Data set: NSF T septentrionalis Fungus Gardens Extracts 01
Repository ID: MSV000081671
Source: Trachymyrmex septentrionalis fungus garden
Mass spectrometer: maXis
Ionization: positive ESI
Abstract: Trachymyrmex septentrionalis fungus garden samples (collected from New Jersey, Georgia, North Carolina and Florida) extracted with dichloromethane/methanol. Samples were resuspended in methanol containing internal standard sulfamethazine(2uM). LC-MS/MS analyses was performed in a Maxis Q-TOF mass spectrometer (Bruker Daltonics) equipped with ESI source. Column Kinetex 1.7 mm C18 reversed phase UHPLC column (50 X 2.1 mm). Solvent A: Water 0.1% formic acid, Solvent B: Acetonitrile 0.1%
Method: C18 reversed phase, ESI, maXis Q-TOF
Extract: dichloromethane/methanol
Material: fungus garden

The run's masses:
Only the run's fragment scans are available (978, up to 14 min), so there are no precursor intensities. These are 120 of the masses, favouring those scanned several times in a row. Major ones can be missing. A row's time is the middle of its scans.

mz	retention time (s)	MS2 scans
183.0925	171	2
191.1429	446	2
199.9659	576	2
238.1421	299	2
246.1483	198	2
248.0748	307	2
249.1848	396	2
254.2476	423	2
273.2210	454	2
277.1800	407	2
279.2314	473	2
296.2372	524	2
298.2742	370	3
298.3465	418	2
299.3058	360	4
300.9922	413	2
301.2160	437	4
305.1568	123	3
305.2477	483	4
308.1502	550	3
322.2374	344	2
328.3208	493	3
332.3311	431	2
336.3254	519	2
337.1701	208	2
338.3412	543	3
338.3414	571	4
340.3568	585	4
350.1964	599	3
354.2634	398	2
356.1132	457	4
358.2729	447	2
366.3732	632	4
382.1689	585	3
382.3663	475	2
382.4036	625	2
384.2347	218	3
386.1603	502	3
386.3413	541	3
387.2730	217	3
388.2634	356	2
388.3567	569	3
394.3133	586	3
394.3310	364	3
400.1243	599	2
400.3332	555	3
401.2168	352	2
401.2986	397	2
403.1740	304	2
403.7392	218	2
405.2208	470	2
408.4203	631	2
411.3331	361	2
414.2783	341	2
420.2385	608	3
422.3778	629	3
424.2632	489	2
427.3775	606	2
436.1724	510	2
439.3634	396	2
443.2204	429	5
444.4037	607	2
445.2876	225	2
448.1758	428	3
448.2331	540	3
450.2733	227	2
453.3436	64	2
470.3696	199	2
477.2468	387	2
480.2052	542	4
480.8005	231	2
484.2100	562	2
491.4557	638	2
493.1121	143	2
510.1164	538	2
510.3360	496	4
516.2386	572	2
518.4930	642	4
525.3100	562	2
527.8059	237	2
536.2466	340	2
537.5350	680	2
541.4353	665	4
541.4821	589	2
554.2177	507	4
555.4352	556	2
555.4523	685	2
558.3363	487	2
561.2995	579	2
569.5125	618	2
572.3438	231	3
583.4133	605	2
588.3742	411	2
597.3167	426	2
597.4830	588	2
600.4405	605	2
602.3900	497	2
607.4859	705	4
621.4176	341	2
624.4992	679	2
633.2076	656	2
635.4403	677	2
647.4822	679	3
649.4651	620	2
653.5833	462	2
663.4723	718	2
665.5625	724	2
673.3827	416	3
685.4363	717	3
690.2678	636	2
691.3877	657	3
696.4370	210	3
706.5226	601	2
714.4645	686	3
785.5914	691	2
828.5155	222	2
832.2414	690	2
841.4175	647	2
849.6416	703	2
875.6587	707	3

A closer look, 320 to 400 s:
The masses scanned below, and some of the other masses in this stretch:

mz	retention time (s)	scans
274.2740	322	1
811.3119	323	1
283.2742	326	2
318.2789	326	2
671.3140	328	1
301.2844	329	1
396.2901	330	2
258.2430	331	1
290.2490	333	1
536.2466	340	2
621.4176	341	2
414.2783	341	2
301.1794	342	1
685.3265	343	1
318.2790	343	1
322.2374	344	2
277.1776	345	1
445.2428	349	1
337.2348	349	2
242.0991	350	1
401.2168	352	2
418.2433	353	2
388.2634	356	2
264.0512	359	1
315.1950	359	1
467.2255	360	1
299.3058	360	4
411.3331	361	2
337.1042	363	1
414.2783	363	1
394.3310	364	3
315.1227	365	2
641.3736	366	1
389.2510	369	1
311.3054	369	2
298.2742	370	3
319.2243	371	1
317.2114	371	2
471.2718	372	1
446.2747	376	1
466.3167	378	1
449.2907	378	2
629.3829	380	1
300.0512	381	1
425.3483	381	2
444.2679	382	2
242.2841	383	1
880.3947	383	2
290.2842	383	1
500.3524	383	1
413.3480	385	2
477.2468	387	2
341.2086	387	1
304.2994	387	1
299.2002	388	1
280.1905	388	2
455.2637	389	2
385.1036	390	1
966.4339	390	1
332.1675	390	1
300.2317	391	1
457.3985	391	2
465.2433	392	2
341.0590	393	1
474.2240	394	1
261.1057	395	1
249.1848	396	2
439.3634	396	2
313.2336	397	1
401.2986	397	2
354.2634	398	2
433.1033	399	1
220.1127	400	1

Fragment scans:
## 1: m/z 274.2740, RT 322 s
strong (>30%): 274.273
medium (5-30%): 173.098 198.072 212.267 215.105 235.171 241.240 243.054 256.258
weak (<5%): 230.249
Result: Best ion formula, uncertain: C16H36NO2+.

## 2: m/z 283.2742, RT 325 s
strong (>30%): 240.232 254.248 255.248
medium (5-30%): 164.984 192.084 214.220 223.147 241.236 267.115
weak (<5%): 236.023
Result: Best ion formula, uncertain: C17H35N2O+. A better scan would help confirm this. Estimated probability 0.89.
Peak assignments:
254.248 C16H32NO+ (CH3N lost)
240.232 C15H30NO+ (C2H5N lost)

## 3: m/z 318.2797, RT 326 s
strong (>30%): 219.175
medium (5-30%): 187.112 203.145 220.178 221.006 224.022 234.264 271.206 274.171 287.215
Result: Best ion formula, uncertain: C21H36NO+. A better scan would help confirm this. Estimated probability 0.86.
Peak assignments:
219.175 C15H23O+ (C6H13N lost)

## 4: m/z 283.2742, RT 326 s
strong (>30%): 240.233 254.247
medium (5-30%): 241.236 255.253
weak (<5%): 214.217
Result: Best ion formula, uncertain: C17H35N2O+. A better scan would help confirm this. Estimated probability 0.89.
Peak assignments:
254.247 C16H32NO+ (CH3N lost)
240.233 C15H30NO+ (C2H5N lost)
214.217 C13H28NO+ (C4H7N lost)

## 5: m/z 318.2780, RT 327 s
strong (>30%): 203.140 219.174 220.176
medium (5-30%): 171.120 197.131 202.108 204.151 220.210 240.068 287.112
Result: Best ion formula, uncertain: C21H36NO+. A better scan would help confirm this. Much of the strong signal is not assigned to this ion.

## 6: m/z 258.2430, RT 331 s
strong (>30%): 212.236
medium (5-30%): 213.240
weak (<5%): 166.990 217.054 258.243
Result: The ion is C15H32NO2+. Estimated probability 0.97.
Peak assignments:
258.243 C15H32NO2+ precursor
212.236 C14H30N+ (CH2O2 lost)
Candidates for C15H31NO2 [M+H]+, with the chance of each:
2-(undecylamino)butanoic acid, CCCCCCCCCCCNC(CC)C(=O)O, p=0.12
2-(7-methyloctylamino)hexanoic acid, CCCCC(NCCCCCCC(C)C)C(=O)O, p=0.09
2-(decylamino)pentanoic acid, CCCCCCCCCCNC(CCC)C(=O)O, p=0.05
2-aminopentadecanoic acid, CCCCCCCCCCCCCC(N)C(=O)O, p=0.04
none of these, p=0.70

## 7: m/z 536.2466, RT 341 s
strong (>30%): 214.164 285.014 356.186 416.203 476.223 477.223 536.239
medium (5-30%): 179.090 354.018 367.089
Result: Best ion formula, uncertain: C25H39NNaO10+. A better scan would help confirm this.

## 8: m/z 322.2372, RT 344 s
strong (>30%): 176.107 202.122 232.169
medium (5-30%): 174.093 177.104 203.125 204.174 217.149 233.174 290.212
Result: Ion C19H32NO3+, likely [M+H]+ of C19H31NO3; structure open. Estimated probability 0.77.
Peak assignments:
290.212 C18H28NO2+ (CH4O lost)
232.169 C15H22NO+ (C4H10O2 lost)
204.174 C14H22N+
176.107 C11H14NO+

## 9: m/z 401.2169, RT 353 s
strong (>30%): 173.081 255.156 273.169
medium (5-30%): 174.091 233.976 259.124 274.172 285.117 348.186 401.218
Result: Best ion formula, uncertain: C20H33O8+. Estimated probability 0.54.
Peak assignments:
401.218 C20H33O8+ precursor
273.169 C14H25O5+
173.081 C8H13O4+

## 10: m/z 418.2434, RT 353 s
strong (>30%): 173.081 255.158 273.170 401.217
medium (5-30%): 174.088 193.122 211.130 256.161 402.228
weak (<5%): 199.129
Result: Ion C20H36NO8+, likely [M+NH4]+ of C20H32O8; structure open. Estimated probability 0.86.
Peak assignments:
401.217 C20H33O8+ (NH3 lost)
273.170 C14H25O5+
255.158 C14H23O4+
193.122 C12H17O2+
173.081 C8H13O4+

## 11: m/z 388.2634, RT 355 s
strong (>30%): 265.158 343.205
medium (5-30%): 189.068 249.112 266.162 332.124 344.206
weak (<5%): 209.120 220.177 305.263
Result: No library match. Candidate ion formulas, none certain: C27H34NO+, score 0.20. Mass differences fit C2H7N to 343.205.

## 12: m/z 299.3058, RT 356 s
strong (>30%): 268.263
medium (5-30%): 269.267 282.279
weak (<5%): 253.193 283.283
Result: Ion C18H39N2O+, likely [M+H]+ of C18H38N2O; structure open. A better scan would help confirm this. Estimated probability 0.76.
Peak assignments:
282.279 C18H36NO+ (NH3 lost)
268.263 C17H34NO+ (CH5N lost)

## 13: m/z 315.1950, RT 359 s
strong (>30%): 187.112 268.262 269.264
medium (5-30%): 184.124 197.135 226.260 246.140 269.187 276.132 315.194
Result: Best ion formula, uncertain: C20H27O3+. Much of the strong signal is not assigned to this ion.

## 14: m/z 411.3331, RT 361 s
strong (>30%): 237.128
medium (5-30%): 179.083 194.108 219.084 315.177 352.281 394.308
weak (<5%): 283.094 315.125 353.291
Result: Best ion formula, uncertain: C22H43N4O3+. A better scan would help confirm this. Much of the strong signal is not assigned to this ion.

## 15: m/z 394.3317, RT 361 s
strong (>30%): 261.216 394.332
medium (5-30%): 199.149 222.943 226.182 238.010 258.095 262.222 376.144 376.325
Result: Best ion formula, uncertain: C24H44NO3+.

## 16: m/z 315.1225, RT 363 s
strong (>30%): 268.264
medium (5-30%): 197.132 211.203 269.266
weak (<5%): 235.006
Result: Best ion formula, uncertain: C18H19O5+. A better scan would help confirm this. Much of the strong signal is not assigned to this ion.

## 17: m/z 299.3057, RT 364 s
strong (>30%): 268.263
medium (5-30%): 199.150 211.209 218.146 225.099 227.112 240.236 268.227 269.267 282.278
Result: Ion C18H39N2O+, likely [M+H]+ of C18H38N2O; structure open. A better scan would help confirm this. Estimated probability 0.76.
Peak assignments:
282.278 C18H36NO+ (NH3 lost)
268.263 C17H34NO+ (CH5N lost)

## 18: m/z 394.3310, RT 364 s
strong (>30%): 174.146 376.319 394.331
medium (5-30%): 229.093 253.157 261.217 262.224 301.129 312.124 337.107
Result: The ion is C24H44NO3+.

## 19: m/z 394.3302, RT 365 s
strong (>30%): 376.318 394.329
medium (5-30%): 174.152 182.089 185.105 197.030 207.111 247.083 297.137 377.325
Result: The ion is C24H44NO3+. A better scan would help confirm this.

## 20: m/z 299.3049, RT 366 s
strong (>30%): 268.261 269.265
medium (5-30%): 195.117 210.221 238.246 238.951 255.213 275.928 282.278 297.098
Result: Ion C18H39N2O+, likely [M+H]+ of C18H38N2O; structure open.

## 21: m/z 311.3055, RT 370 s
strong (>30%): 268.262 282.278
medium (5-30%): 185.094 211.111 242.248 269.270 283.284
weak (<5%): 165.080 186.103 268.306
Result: The ion is C19H39N2O+. Another ion of the same compound would help confirm this. Estimated probability 0.92.
Peak assignments:
282.278 C18H36NO+ (CH3N lost)
268.262 C17H34NO+ (C2H5N lost)
242.248 C15H32NO+ (C4H7N lost)

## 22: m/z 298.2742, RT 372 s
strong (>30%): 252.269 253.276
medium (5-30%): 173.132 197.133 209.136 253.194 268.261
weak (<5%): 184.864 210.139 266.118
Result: The ion is C18H36NO2+. Estimated probability 0.98. Likely class: Carboxylic acids and derivatives.
Peak assignments:
252.269 C17H34N+ (CH2O2 lost)

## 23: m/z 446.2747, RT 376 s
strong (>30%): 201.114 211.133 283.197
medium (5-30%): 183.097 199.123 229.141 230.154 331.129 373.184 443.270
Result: Best ion formula, uncertain: C22H40NO8+.

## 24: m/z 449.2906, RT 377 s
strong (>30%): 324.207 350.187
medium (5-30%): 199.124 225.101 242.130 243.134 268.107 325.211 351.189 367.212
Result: [M+H]+ of C27H36N4O2; best candidate, uncertain: O=C(Nc1ccc(Cc2ccc(NC(=O)NC3CCCCC3)cc2)cc1)NC1CCCCC1. Estimated probability 0.55.
Peak assignments:
367.212 C21H27N4O2+ (C6H10 lost)
350.187 C21H24N3O2+ (C6H13N lost)
324.207 C20H26N3O+
268.107 C15H14N3O2+
242.130 C16H18O2+•
225.101 C14H13N2O+
Candidates for C27H36N4O2 [M+H]+, with the chance of each:
O=C(Nc1ccc(Cc2ccc(NC(=O)NC3CCCCC3)cc2)cc1)NC1CCCCC1, p=0.55
none of these, p=0.45

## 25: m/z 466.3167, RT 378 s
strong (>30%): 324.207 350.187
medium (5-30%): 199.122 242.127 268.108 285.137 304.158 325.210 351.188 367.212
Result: Appears at about the same time as scan 24, and the two masses fit one molecule, C27H36N4O2, as [M+H]+ there and [M+NH4]+ here. The ion is then C27H40N5O2+.
Peak assignments:
367.212 C21H27N4O2+ (C6H13N lost)
350.187 C21H24N3O2+
324.207 C20H26N3O+
268.108 C15H14N3O2+
199.122 C13H15N2+

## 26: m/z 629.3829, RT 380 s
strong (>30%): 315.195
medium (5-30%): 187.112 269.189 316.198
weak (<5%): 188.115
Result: The ion is C40H53O6+. Estimated probability 0.96. Likely class: Prenol lipids.
Peak assignments:
315.195 C20H27O3+
269.189 C19H25O+
187.112 C13H15O+

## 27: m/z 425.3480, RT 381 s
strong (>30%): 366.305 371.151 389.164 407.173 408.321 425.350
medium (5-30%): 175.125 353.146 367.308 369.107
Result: The ion is C23H45N4O3+. A better scan would help confirm this. Much of the strong signal is not assigned to this ion.

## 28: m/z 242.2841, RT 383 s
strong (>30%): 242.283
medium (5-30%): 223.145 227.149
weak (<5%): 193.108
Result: Best ion formula, uncertain: C16H36N+.

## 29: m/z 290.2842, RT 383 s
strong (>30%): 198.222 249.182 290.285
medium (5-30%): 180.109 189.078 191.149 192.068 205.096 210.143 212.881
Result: Best ion formula, uncertain: C20H36N+.

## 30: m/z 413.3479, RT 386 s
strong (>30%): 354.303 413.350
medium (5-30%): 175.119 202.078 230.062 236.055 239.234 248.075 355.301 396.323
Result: Best ion formula, uncertain: C22H45N4O3+.

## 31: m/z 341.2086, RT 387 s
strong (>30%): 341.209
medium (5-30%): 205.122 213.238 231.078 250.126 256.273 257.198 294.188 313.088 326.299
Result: The ion is C20H30NaO3+. Another ion of the same compound would help confirm this.

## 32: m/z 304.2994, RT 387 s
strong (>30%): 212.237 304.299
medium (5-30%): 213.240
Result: [M]+ of C21H38N: Benzododecinium, CCCCCCCCCCCC[N+](C)(C)Cc1ccccc1, or an isomer much like it. Estimated probability 0.95. Likely class: Benzene and substituted derivatives.
Peak assignments:
304.299 C21H38N+ precursor
212.237 C14H30N+ (C7H8 lost)

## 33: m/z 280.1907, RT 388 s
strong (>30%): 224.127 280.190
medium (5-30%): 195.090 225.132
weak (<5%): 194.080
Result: Ion C16H26NO3+, likely [M+H]+ of C16H25NO3; structure open. A better scan would help confirm this. Estimated probability 0.72.
Peak assignments:
280.190 C16H26NO3+ precursor
224.127 C12H18NO3+ (C4H8 lost)

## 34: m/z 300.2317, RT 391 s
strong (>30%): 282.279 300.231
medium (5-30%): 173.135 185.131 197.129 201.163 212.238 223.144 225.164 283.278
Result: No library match. Formula: undetermined.

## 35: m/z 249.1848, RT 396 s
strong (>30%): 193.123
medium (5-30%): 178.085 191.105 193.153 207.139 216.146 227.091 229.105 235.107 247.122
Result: Best ion formula, uncertain: C16H25O2+.

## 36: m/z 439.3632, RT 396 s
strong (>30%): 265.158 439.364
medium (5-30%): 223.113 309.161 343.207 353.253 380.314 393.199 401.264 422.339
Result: The ion is C24H47N4O3+. A better scan would help confirm this.

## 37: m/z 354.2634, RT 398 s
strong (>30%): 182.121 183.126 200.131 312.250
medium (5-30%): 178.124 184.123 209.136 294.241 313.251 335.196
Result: Best ion formula, uncertain: C20H36NO4+. Much of the strong signal is not assigned to this ion.

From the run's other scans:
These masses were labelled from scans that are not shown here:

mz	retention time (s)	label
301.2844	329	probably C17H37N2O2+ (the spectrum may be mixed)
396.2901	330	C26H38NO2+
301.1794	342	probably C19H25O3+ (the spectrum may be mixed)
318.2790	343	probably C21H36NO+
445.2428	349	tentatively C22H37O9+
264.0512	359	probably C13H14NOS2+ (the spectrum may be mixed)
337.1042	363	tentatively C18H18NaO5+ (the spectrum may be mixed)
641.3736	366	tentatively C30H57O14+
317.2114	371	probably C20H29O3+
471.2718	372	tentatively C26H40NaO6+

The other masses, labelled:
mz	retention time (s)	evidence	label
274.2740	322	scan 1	tentatively C16H36NO2+
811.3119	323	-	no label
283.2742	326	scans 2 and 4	tentatively C17H35N2O+
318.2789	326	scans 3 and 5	tentatively C21H36NO+
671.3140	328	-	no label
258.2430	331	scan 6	C15H32NO2+
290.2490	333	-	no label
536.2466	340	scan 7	tentatively C25H39NNaO10+
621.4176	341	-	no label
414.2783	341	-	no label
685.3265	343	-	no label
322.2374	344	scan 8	probably C19H31NO3 [M+H]+
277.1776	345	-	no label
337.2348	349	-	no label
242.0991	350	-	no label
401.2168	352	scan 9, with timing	probably [M+H]+ of the molecule that gives 418.2433 (C20H32O8)
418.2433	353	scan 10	probably C20H32O8 [M+NH4]+
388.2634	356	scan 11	no label
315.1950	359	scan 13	tentatively C20H27O3+ (the spectrum may be mixed)
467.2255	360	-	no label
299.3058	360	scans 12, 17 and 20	probably C18H38N2O [M+H]+
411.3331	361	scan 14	tentatively C22H43N4O3+ (the spectrum may be mixed)
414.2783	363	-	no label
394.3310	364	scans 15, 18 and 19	tentatively C24H44NO3+
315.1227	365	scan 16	tentatively C18H19O5+ (the spectrum may be mixed)
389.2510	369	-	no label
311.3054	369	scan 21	probably C19H39N2O+
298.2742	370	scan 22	C18H36NO2+
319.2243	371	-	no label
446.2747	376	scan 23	tentatively C22H40NO8+
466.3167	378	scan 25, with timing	probably [M+NH4]+ of the molecule that gives 449.2907 (C27H36N4O2), usually a lab contaminant
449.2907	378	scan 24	tentatively O=C(Nc1ccc(Cc2ccc(NC(=O)NC3CCCCC3)cc2)cc1)NC1CCCCC1, C27H36N4O2 [M+H]+, usually a lab contaminant
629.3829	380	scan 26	C40H53O6+
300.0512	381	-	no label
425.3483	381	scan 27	probably C23H45N4O3+ (the spectrum may be mixed)
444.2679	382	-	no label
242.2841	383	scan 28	tentatively C16H36N+
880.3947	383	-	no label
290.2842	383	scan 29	tentatively C20H36N+
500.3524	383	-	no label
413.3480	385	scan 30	tentatively C22H45N4O3+
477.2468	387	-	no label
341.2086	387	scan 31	probably C20H30NaO3+
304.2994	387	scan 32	Benzododecinium or an isomer, C21H38N [M]+, usually a lab contaminant
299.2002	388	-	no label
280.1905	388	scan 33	probably C16H25NO3 [M+H]+
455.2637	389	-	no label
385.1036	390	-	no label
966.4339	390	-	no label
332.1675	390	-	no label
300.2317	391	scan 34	no label
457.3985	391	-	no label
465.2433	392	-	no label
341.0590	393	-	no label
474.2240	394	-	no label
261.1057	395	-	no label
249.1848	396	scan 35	tentatively C16H25O2+
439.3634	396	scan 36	probably C24H47N4O3+
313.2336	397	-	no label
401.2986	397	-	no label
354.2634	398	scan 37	tentatively C20H36NO4+ (the spectrum may be mixed)
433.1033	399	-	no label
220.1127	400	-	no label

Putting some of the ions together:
- At 353 s, 2 masses probably come from one molecule, C20H32O8: 418.2433 [M+NH4]+ and 401.2168 [M+H]+.
- At 378 s, 2 masses probably come from one molecule, tentatively O=C(Nc1ccc(Cc2ccc(NC(=O)NC3CCCCC3)cc2)cc1)NC1CCCCC1 (C27H36N4O2), usually a lab contaminant: 449.2907 [M+H]+ and 466.3167 [M+NH4]+.